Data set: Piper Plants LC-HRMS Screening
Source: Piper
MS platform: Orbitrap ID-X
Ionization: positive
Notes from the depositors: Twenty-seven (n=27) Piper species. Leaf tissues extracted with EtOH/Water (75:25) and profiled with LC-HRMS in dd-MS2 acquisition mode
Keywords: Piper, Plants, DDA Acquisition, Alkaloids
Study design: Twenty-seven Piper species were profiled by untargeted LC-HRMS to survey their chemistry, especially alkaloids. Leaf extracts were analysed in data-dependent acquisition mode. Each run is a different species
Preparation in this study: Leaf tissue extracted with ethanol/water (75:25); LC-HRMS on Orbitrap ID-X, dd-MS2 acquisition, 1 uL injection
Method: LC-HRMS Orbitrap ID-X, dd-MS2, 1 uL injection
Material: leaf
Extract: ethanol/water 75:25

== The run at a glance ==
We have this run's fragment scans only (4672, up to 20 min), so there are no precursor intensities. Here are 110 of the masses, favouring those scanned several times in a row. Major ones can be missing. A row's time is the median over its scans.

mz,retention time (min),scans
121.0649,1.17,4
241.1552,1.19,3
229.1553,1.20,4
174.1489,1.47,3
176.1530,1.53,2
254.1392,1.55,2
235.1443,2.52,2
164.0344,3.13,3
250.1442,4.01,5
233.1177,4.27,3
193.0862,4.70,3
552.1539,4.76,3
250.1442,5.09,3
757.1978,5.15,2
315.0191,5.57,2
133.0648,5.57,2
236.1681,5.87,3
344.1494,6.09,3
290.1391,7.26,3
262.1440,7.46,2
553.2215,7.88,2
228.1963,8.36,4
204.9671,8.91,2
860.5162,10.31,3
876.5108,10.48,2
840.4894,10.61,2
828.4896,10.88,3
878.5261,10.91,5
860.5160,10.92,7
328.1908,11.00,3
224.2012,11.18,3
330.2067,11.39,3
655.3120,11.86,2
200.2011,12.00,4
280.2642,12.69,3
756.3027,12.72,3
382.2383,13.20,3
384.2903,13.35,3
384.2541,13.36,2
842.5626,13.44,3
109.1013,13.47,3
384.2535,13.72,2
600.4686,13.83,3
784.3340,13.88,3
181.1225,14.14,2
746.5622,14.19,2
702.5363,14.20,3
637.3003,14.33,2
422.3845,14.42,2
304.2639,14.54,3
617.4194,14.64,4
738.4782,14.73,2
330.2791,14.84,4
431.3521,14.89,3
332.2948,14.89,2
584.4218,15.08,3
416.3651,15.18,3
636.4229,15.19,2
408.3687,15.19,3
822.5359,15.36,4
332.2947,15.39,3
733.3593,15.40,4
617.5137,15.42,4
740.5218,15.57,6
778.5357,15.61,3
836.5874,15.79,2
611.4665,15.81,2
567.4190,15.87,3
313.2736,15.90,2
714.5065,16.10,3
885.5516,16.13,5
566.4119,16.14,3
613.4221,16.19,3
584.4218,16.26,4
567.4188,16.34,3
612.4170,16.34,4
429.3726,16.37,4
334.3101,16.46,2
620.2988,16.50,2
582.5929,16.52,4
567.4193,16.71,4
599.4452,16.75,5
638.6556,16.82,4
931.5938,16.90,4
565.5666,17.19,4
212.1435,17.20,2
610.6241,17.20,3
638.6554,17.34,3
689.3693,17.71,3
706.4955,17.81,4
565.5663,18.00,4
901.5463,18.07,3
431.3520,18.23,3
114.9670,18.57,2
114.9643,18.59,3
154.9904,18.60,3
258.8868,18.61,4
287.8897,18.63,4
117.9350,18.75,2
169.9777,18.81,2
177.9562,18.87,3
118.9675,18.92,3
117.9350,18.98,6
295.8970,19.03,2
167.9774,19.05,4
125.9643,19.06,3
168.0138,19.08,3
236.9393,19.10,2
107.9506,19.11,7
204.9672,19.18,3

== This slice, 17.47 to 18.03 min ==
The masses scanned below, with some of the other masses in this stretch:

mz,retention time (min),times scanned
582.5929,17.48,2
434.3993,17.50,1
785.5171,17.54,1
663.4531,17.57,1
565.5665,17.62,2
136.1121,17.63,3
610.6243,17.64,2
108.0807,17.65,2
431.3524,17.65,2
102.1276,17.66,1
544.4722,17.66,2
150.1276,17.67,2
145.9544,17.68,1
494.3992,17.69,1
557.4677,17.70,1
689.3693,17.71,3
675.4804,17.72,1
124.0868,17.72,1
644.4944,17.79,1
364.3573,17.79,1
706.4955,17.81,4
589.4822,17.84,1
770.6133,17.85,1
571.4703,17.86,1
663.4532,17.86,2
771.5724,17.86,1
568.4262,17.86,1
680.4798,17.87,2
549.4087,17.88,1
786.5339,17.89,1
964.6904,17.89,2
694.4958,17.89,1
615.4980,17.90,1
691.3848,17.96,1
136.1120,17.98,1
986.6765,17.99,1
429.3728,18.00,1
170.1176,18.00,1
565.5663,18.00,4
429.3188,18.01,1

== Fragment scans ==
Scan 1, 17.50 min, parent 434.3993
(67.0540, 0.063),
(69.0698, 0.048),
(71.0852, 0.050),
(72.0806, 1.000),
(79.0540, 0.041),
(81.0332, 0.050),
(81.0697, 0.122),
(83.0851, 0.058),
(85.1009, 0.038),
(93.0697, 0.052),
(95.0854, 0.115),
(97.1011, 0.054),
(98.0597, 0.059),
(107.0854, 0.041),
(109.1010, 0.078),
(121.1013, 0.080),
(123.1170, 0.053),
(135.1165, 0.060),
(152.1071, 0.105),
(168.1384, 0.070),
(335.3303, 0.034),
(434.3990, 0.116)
Tentative composition C28H52NO2+.
Peak formulas, by exact mass: 434.3990 = precursor; 168.1384 = C10H18NO+; 152.1071 = C9H14NO+; 135.1165 = C10H15+; 123.1170 = C9H15+; 121.1013 = C9H13+; 109.1010 = C8H13+; 107.0854 = C8H11+; 98.0597 = C5H8NO+; 97.1011 = C7H13+; 95.0854 = C7H11+; 93.0697 = C7H9+; 83.0851 = C6H11+; 81.0697 = C6H9+; 81.0332 = C5H5O+; 79.0540 = C6H7+; 72.0806 = C4H10N+; 71.0852 = C5H11+; 69.0698 = C5H9+; 67.0540 = C5H7+

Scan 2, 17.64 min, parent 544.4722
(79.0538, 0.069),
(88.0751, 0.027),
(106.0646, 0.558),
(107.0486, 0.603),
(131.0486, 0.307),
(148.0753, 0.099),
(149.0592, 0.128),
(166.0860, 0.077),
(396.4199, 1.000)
Level 4: C35H61NO3 | [M+H]+.
Peak formulas, by exact mass: 396.4199 = C26H54NO+; 166.0860 = C9H12NO2+; 149.0592 = C9H9O2+; 148.0753 = C9H10NO+; 131.0486 = C9H7O+; 107.0486 = C7H7O+; 106.0646 = C7H8N+; 79.0538 = C6H7+

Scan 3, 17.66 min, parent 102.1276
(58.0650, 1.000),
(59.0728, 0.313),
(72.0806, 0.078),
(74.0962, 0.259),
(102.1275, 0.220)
Ion C6H16N+, likely [M+H]+ of C6H15N; structure open. Class: Organonitrogen compounds.
Structure candidates for C6H15N [M+H]+, most likely first: 0.48 hexylamine, CCCCCCN; 0.21 Triethylamine, CCN(CC)CC; 0.05 trimethyl(propyl)azanium, [CH2-]CC[N+](C)(C)C; 0.26 none of these
Peak formulas, by exact mass: 102.1275 = precursor; 74.0962 = C4H12N+; 72.0806 = C4H10N+; 58.0650 = C3H8N+

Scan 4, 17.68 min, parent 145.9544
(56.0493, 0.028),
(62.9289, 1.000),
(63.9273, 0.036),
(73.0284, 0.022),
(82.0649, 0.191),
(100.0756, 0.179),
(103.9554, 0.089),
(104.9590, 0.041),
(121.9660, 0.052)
No annotation.

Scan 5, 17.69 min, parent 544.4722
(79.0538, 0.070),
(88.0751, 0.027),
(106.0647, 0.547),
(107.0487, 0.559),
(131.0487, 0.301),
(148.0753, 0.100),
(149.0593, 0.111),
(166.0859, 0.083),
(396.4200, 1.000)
Level 4: C35H61NO3 | [M+H]+.
Peak formulas, by exact mass: 396.4200 = C26H54NO+; 166.0859 = C9H12NO2+; 149.0593 = C9H9O2+; 148.0753 = C9H10NO+; 131.0487 = C9H7O+; 107.0487 = C7H7O+; 106.0647 = C7H8N+; 79.0538 = C6H7+

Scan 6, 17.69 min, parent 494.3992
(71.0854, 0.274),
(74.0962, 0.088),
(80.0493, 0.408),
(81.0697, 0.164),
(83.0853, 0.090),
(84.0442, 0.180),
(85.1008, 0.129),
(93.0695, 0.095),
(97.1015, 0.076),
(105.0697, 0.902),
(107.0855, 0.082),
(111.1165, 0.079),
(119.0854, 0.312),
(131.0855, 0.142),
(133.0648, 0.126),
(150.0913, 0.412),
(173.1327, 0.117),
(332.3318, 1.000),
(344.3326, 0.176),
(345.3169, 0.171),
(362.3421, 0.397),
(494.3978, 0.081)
Ranked ion formulas (unconfirmed): C33H52NO2+ 0.84. If C33H52NO2+: fragment formulas: 362.3421 C24H44NO+, 332.3318 C23H42N+, 173.1327 C13H17+, 150.0913 C9H12NO+, 133.0648 C9H9O+, 131.0855 C10H11+, 119.0854 C9H11+, 111.1165 C8H15+, 107.0855 C8H11+, 105.0697 C8H9+, 97.1015 C7H13+, 93.0695 C7H9+, 85.1008 C6H13+, 84.0442 C4H6NO+, 83.0853 C6H11+, 81.0697 C6H9+, 80.0493 C5H6N+, 74.0962 C4H12N+, 71.0854 C5H11+.

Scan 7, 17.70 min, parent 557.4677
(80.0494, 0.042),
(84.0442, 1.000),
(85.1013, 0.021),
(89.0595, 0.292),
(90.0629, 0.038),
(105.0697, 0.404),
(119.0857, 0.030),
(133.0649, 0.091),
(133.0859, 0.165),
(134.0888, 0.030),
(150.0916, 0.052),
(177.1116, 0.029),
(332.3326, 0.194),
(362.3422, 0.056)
Low-mass fragments fit 150.0916 C9H12NO+, 133.0859 C6H13O3+, 105.0697 C8H9+, 89.0595 C4H9O2+, 84.0442 C4H6NO+. Commonly read as 133.0859 (polyethylene glycol unit), 89.0595 (polyethylene glycol unit), 84.0442 (glutamate or glutamine fragment), though other structures fit.

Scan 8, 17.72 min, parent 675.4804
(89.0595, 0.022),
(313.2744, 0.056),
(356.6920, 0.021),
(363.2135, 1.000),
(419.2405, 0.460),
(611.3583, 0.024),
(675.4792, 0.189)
Tentative composition C38H68NaO8+.
Peak formulas, by exact mass: 675.4792 = precursor; 419.2405 = C22H36NaO6+; 363.2135 = C19H32NaO5+; 313.2744 = C19H37O3+

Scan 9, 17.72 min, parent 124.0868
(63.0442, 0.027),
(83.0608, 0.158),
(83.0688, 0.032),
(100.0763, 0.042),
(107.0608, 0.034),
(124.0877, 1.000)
Composition C6H10N3+; not identified further.
Peak formulas, by exact mass: 124.0877 = precursor; 107.0608 = C6H7N2+; 83.0608 = C4H7N2+

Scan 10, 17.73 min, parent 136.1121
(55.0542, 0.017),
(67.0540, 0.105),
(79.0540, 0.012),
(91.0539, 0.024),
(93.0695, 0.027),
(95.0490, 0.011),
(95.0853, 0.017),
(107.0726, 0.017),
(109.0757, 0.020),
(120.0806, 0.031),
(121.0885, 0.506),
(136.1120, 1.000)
Composition C9H14N+; not identified further.
Peak formulas, by exact mass: 136.1120 = precursor; 121.0885 = C8H11N+•; 120.0806 = C8H10N+; 93.0695 = C7H9+; 91.0539 = C7H7+; 67.0540 = C5H7+

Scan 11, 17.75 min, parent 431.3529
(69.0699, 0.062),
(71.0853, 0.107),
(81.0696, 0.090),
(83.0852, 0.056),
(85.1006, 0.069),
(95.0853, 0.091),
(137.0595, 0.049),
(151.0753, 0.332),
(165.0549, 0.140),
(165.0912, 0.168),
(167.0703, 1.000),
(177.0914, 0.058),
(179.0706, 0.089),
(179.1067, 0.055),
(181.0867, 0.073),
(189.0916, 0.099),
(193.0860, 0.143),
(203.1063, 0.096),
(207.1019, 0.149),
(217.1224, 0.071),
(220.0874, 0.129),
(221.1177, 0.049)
Composition C28H47O3+; not identified further.
Peak formulas, by exact mass: 221.1177 = C13H17O3+; 217.1224 = C14H17O2+; 207.1019 = C12H15O3+; 203.1063 = C13H15O2+; 193.0860 = C11H13O3+; 189.0916 = C12H13O2+; 181.0867 = C10H13O3+; 179.1067 = C11H15O2+; 179.0706 = C10H11O3+; 177.0914 = C11H13O2+; 167.0703 = C9H11O3+; 165.0912 = C10H13O2+; 165.0549 = C9H9O3+; 151.0753 = C9H11O2+; 137.0595 = C8H9O2+; 95.0853 = C7H11+; 85.1006 = C6H13+; 83.0852 = C6H11+; 81.0696 = C6H9+; 71.0853 = C5H11+; 69.0699 = C5H9+

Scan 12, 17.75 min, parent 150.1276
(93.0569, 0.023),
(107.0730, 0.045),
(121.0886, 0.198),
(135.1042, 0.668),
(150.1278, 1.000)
Composition C10H16N+; not identified further.
Peak formulas, by exact mass: 150.1278 = precursor; 135.1042 = C9H13N+•; 121.0886 = C8H11N+•

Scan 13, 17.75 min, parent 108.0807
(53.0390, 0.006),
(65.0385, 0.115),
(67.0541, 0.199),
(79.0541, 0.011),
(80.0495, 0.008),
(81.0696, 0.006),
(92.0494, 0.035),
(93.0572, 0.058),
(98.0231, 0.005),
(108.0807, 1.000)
Composition C7H10N+; not identified further. Class: Pyridines and derivatives.
Peak formulas, by exact mass: 108.0807 = precursor; 93.0572 = C6H7N+•; 92.0494 = C6H6N+; 80.0495 = C5H6N+; 79.0541 = C6H7+; 67.0541 = C5H7+; 65.0385 = C5H5+

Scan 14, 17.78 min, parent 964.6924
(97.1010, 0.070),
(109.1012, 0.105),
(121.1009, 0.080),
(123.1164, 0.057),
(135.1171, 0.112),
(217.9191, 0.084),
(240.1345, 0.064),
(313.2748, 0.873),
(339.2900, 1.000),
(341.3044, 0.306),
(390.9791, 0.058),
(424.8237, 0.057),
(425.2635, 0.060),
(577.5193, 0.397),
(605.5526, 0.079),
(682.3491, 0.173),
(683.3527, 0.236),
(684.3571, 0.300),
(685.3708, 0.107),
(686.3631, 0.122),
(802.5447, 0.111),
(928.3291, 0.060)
Level 3: DGDG 18:0_18:1 | C51H94O15 | [M+NH4]+.
Peak formulas, by exact mass: 802.5447 = C43H78O13+•; 577.5193 = C37H69O4+; 341.3044 = C21H41O3+; 339.2900 = C21H39O3+; 135.1171 = C10H15+; 123.1164 = C9H15+; 121.1009 = C9H13+; 109.1012 = C8H13+; 97.1010 = C7H13+

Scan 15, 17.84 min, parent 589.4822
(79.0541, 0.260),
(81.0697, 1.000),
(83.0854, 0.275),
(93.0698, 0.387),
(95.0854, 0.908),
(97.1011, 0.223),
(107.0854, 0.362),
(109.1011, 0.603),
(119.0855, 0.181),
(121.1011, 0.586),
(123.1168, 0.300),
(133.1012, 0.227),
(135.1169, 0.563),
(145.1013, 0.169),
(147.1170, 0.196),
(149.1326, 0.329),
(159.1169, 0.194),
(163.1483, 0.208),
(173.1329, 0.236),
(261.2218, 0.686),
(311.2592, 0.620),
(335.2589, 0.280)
Ion C37H65O5+, likely [M+H]+ of C37H64O5; structure open. Class: Glycerolipids.
Peak formulas, by exact mass: 335.2589 = C21H35O3+; 261.2218 = C18H29O+; 173.1329 = C13H17+; 163.1483 = C12H19+; 159.1169 = C12H15+; 149.1326 = C11H17+; 147.1170 = C11H15+; 145.1013 = C11H13+; 135.1169 = C10H15+; 133.1012 = C10H13+; 123.1168 = C9H15+; 121.1011 = C9H13+; 119.0855 = C9H11+; 109.1011 = C8H13+; 107.0854 = C8H11+; 97.1011 = C7H13+; 95.0854 = C7H11+; 93.0698 = C7H9+; 83.0854 = C6H11+; 81.0697 = C6H9+; 79.0541 = C6H7+

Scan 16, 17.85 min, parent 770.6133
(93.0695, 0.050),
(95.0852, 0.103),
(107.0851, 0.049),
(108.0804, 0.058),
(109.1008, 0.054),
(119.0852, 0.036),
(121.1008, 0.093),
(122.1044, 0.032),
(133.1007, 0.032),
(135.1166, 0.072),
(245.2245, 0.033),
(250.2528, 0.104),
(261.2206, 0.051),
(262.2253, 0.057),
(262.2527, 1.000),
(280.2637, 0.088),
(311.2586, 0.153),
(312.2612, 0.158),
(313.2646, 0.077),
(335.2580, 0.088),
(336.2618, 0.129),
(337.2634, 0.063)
Tentatively the lipid HexCer 38:2;O3 (C44H83NO9, [M+H]+).
Peak formulas, by exact mass: 335.2580 = C21H35O3+; 311.2586 = C19H35O3+; 280.2637 = C18H34NO+; 262.2527 = C18H32N+; 261.2206 = C18H29O+; 250.2528 = C17H32N+; 135.1166 = C10H15+; 121.1008 = C9H13+; 109.1008 = C8H13+; 108.0804 = C7H10N+; 107.0851 = C8H11+; 95.0852 = C7H11+; 93.0695 = C7H9+

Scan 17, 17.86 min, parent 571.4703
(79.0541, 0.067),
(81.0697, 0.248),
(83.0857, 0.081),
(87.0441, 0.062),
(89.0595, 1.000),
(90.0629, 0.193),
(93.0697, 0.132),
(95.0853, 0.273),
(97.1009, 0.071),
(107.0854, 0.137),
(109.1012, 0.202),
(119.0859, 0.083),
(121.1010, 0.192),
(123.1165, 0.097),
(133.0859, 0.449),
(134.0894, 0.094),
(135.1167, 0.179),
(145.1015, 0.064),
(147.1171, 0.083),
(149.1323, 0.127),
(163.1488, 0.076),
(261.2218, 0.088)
Tentative composition C37H63O4+. This ion alone may not settle the call.
Peak formulas, by exact mass: 261.2218 = C18H29O+; 163.1488 = C12H19+; 149.1323 = C11H17+; 147.1171 = C11H15+; 145.1015 = C11H13+; 135.1167 = C10H15+; 123.1165 = C9H15+; 121.1010 = C9H13+; 119.0859 = C9H11+; 109.1012 = C8H13+; 107.0854 = C8H11+; 97.1009 = C7H13+; 95.0853 = C7H11+; 93.0697 = C7H9+; 87.0441 = C4H7O2+; 83.0857 = C6H11+; 81.0697 = C6H9+; 79.0541 = C6H7+

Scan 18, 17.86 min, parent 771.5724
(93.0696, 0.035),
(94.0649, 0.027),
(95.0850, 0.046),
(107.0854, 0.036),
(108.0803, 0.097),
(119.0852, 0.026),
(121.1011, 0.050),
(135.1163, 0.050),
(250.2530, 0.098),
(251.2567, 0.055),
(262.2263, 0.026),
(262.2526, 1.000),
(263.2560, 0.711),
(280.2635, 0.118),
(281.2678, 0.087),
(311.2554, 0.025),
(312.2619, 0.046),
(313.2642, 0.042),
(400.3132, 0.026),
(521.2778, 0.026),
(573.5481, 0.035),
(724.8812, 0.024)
Tentative composition C43H81NO8P+. What was isolated is the M+1 isotope of that ion.

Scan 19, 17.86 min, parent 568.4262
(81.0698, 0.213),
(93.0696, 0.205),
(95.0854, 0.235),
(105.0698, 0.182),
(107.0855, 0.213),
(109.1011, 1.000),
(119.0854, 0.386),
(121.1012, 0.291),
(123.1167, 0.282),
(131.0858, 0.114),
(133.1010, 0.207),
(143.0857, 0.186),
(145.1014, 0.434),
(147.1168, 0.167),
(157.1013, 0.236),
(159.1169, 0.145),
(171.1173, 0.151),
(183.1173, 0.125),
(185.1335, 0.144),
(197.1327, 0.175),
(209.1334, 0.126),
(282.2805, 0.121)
Ranked ion formulas (unconfirmed): C38H54N3O+ 0.44. Low-mass fragments fit 171.1173 C13H15+, 159.1169 C12H15+, 157.1013 C12H13+, 147.1168 C11H15+, 145.1014 C11H13+, 143.0857 C11H11+, 133.1010 C10H13+, 131.0858 C10H11+, 123.1167 C9H15+, 121.1012 C9H13+, 119.0854 C9H11+, 109.1011 C8H13+, 107.0855 C8H11+, 105.0698 C8H9+, 95.0854 C7H11+, 93.0696 C7H9+, 81.0698 C6H9+.

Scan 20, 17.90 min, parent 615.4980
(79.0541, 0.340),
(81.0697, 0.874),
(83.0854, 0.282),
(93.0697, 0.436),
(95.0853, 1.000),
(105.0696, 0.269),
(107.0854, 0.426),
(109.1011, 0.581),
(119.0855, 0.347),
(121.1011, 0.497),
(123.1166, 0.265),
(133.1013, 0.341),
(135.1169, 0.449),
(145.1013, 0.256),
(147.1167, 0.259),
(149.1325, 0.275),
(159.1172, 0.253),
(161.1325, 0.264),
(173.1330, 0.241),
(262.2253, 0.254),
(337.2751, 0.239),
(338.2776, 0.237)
Ion C39H67O5+, likely [M+H]+ of C39H66O5; structure open. Class: Glycerolipids.
Peak formulas, by exact mass: 173.1330 = C13H17+; 161.1325 = C12H17+; 159.1172 = C12H15+; 149.1325 = C11H17+; 147.1167 = C11H15+; 145.1013 = C11H13+; 135.1169 = C10H15+; 133.1013 = C10H13+; 123.1166 = C9H15+; 121.1011 = C9H13+; 119.0855 = C9H11+; 109.1011 = C8H13+; 107.0854 = C8H11+; 105.0696 = C8H9+; 95.0853 = C7H11+; 93.0697 = C7H9+; 83.0854 = C6H11+; 81.0697 = C6H9+; 79.0541 = C6H7+

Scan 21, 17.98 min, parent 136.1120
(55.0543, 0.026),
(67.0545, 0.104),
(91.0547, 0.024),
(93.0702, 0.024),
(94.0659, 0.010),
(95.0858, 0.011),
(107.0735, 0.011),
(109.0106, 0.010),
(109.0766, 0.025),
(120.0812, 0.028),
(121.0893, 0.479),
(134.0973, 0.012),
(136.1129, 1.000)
Composition C9H14N+; not identified further.
Peak formulas, by exact mass: 136.1129 = precursor; 121.0893 = C8H11N+•; 120.0812 = C8H10N+; 93.0702 = C7H9+; 91.0547 = C7H7+; 67.0545 = C5H7+; 55.0543 = C4H7+

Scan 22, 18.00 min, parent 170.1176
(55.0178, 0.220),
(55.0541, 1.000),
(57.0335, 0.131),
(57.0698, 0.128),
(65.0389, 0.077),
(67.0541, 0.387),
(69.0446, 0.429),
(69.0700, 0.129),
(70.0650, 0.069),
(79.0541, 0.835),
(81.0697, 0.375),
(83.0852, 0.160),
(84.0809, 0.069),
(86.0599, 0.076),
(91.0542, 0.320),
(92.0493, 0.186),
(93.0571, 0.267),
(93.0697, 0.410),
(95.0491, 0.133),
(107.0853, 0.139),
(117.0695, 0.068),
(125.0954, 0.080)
Composition C9H16NO2+; not identified further.
Structure candidates for C9H15NO2 [M+H]+, most likely first: 0.10 azecane-2,10-dione, O=C1CCCCCCCC(=O)N1; 0.90 none of these
Peak formulas, by exact mass: 125.0954 = C8H13O+; 117.0695 = C9H9+; 107.0853 = C8H11+; 95.0491 = C6H7O+; 93.0697 = C7H9+; 93.0571 = C6H7N+•; 92.0493 = C6H6N+; 91.0542 = C7H7+; 86.0599 = C4H8NO+; 84.0809 = C5H10N+; 83.0852 = C6H11+; 81.0697 = C6H9+; 79.0541 = C6H7+; 70.0650 = C4H8N+; 69.0700 = C5H9+; 67.0541 = C5H7+; 65.0389 = C5H5+; 57.0698 = C4H9+; 57.0335 = C3H5O+; 55.0541 = C4H7+; 55.0178 = C3H3O+

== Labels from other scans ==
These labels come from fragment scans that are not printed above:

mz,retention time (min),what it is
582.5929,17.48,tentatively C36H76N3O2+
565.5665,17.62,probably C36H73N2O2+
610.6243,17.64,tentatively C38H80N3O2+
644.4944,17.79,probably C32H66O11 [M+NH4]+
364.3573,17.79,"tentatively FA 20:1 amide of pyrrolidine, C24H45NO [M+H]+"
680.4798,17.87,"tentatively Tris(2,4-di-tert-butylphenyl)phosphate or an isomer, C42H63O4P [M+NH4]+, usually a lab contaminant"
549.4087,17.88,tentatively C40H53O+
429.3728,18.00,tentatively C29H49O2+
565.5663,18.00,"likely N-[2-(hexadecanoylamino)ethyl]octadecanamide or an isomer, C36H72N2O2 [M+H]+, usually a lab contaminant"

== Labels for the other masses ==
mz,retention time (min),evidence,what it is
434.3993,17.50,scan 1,tentatively C28H52NO2+
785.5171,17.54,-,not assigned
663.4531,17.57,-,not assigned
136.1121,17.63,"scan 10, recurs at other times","C9H14N+ (perhaps background, or a peak's tail)"
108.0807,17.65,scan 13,C7H10N+
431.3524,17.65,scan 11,C28H47O3+
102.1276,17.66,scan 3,probably C6H15N [M+H]+
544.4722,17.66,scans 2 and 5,probably C35H61NO3 [M+H]+
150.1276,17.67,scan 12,C10H16N+
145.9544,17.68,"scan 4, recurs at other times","not assigned (perhaps background, or a peak's tail)"
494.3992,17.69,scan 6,not assigned
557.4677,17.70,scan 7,not assigned
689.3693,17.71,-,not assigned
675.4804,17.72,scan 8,tentatively C38H68NaO8+
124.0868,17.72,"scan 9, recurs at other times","C6H10N3+ (perhaps background, or a peak's tail)"
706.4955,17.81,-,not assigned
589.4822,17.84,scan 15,probably C37H64O5 [M+H]+
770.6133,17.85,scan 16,"tentatively HexCer 38:2;O3, C44H83NO9 [M+H]+"
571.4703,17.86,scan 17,tentatively C37H63O4+
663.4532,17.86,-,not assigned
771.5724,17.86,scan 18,perhaps an isotope peak of C43H81NO8P+
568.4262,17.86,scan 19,not assigned
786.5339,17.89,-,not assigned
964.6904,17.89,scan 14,"DGDG 18:0_18:1, C51H94O15 [M+NH4]+"
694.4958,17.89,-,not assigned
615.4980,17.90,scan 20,probably C39H66O5 [M+H]+
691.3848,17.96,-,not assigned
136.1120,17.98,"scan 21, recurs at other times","C9H14N+ (perhaps background, or a peak's tail)"
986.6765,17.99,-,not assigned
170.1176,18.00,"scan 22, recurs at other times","C9H16NO2+ (perhaps background, or a peak's tail)"
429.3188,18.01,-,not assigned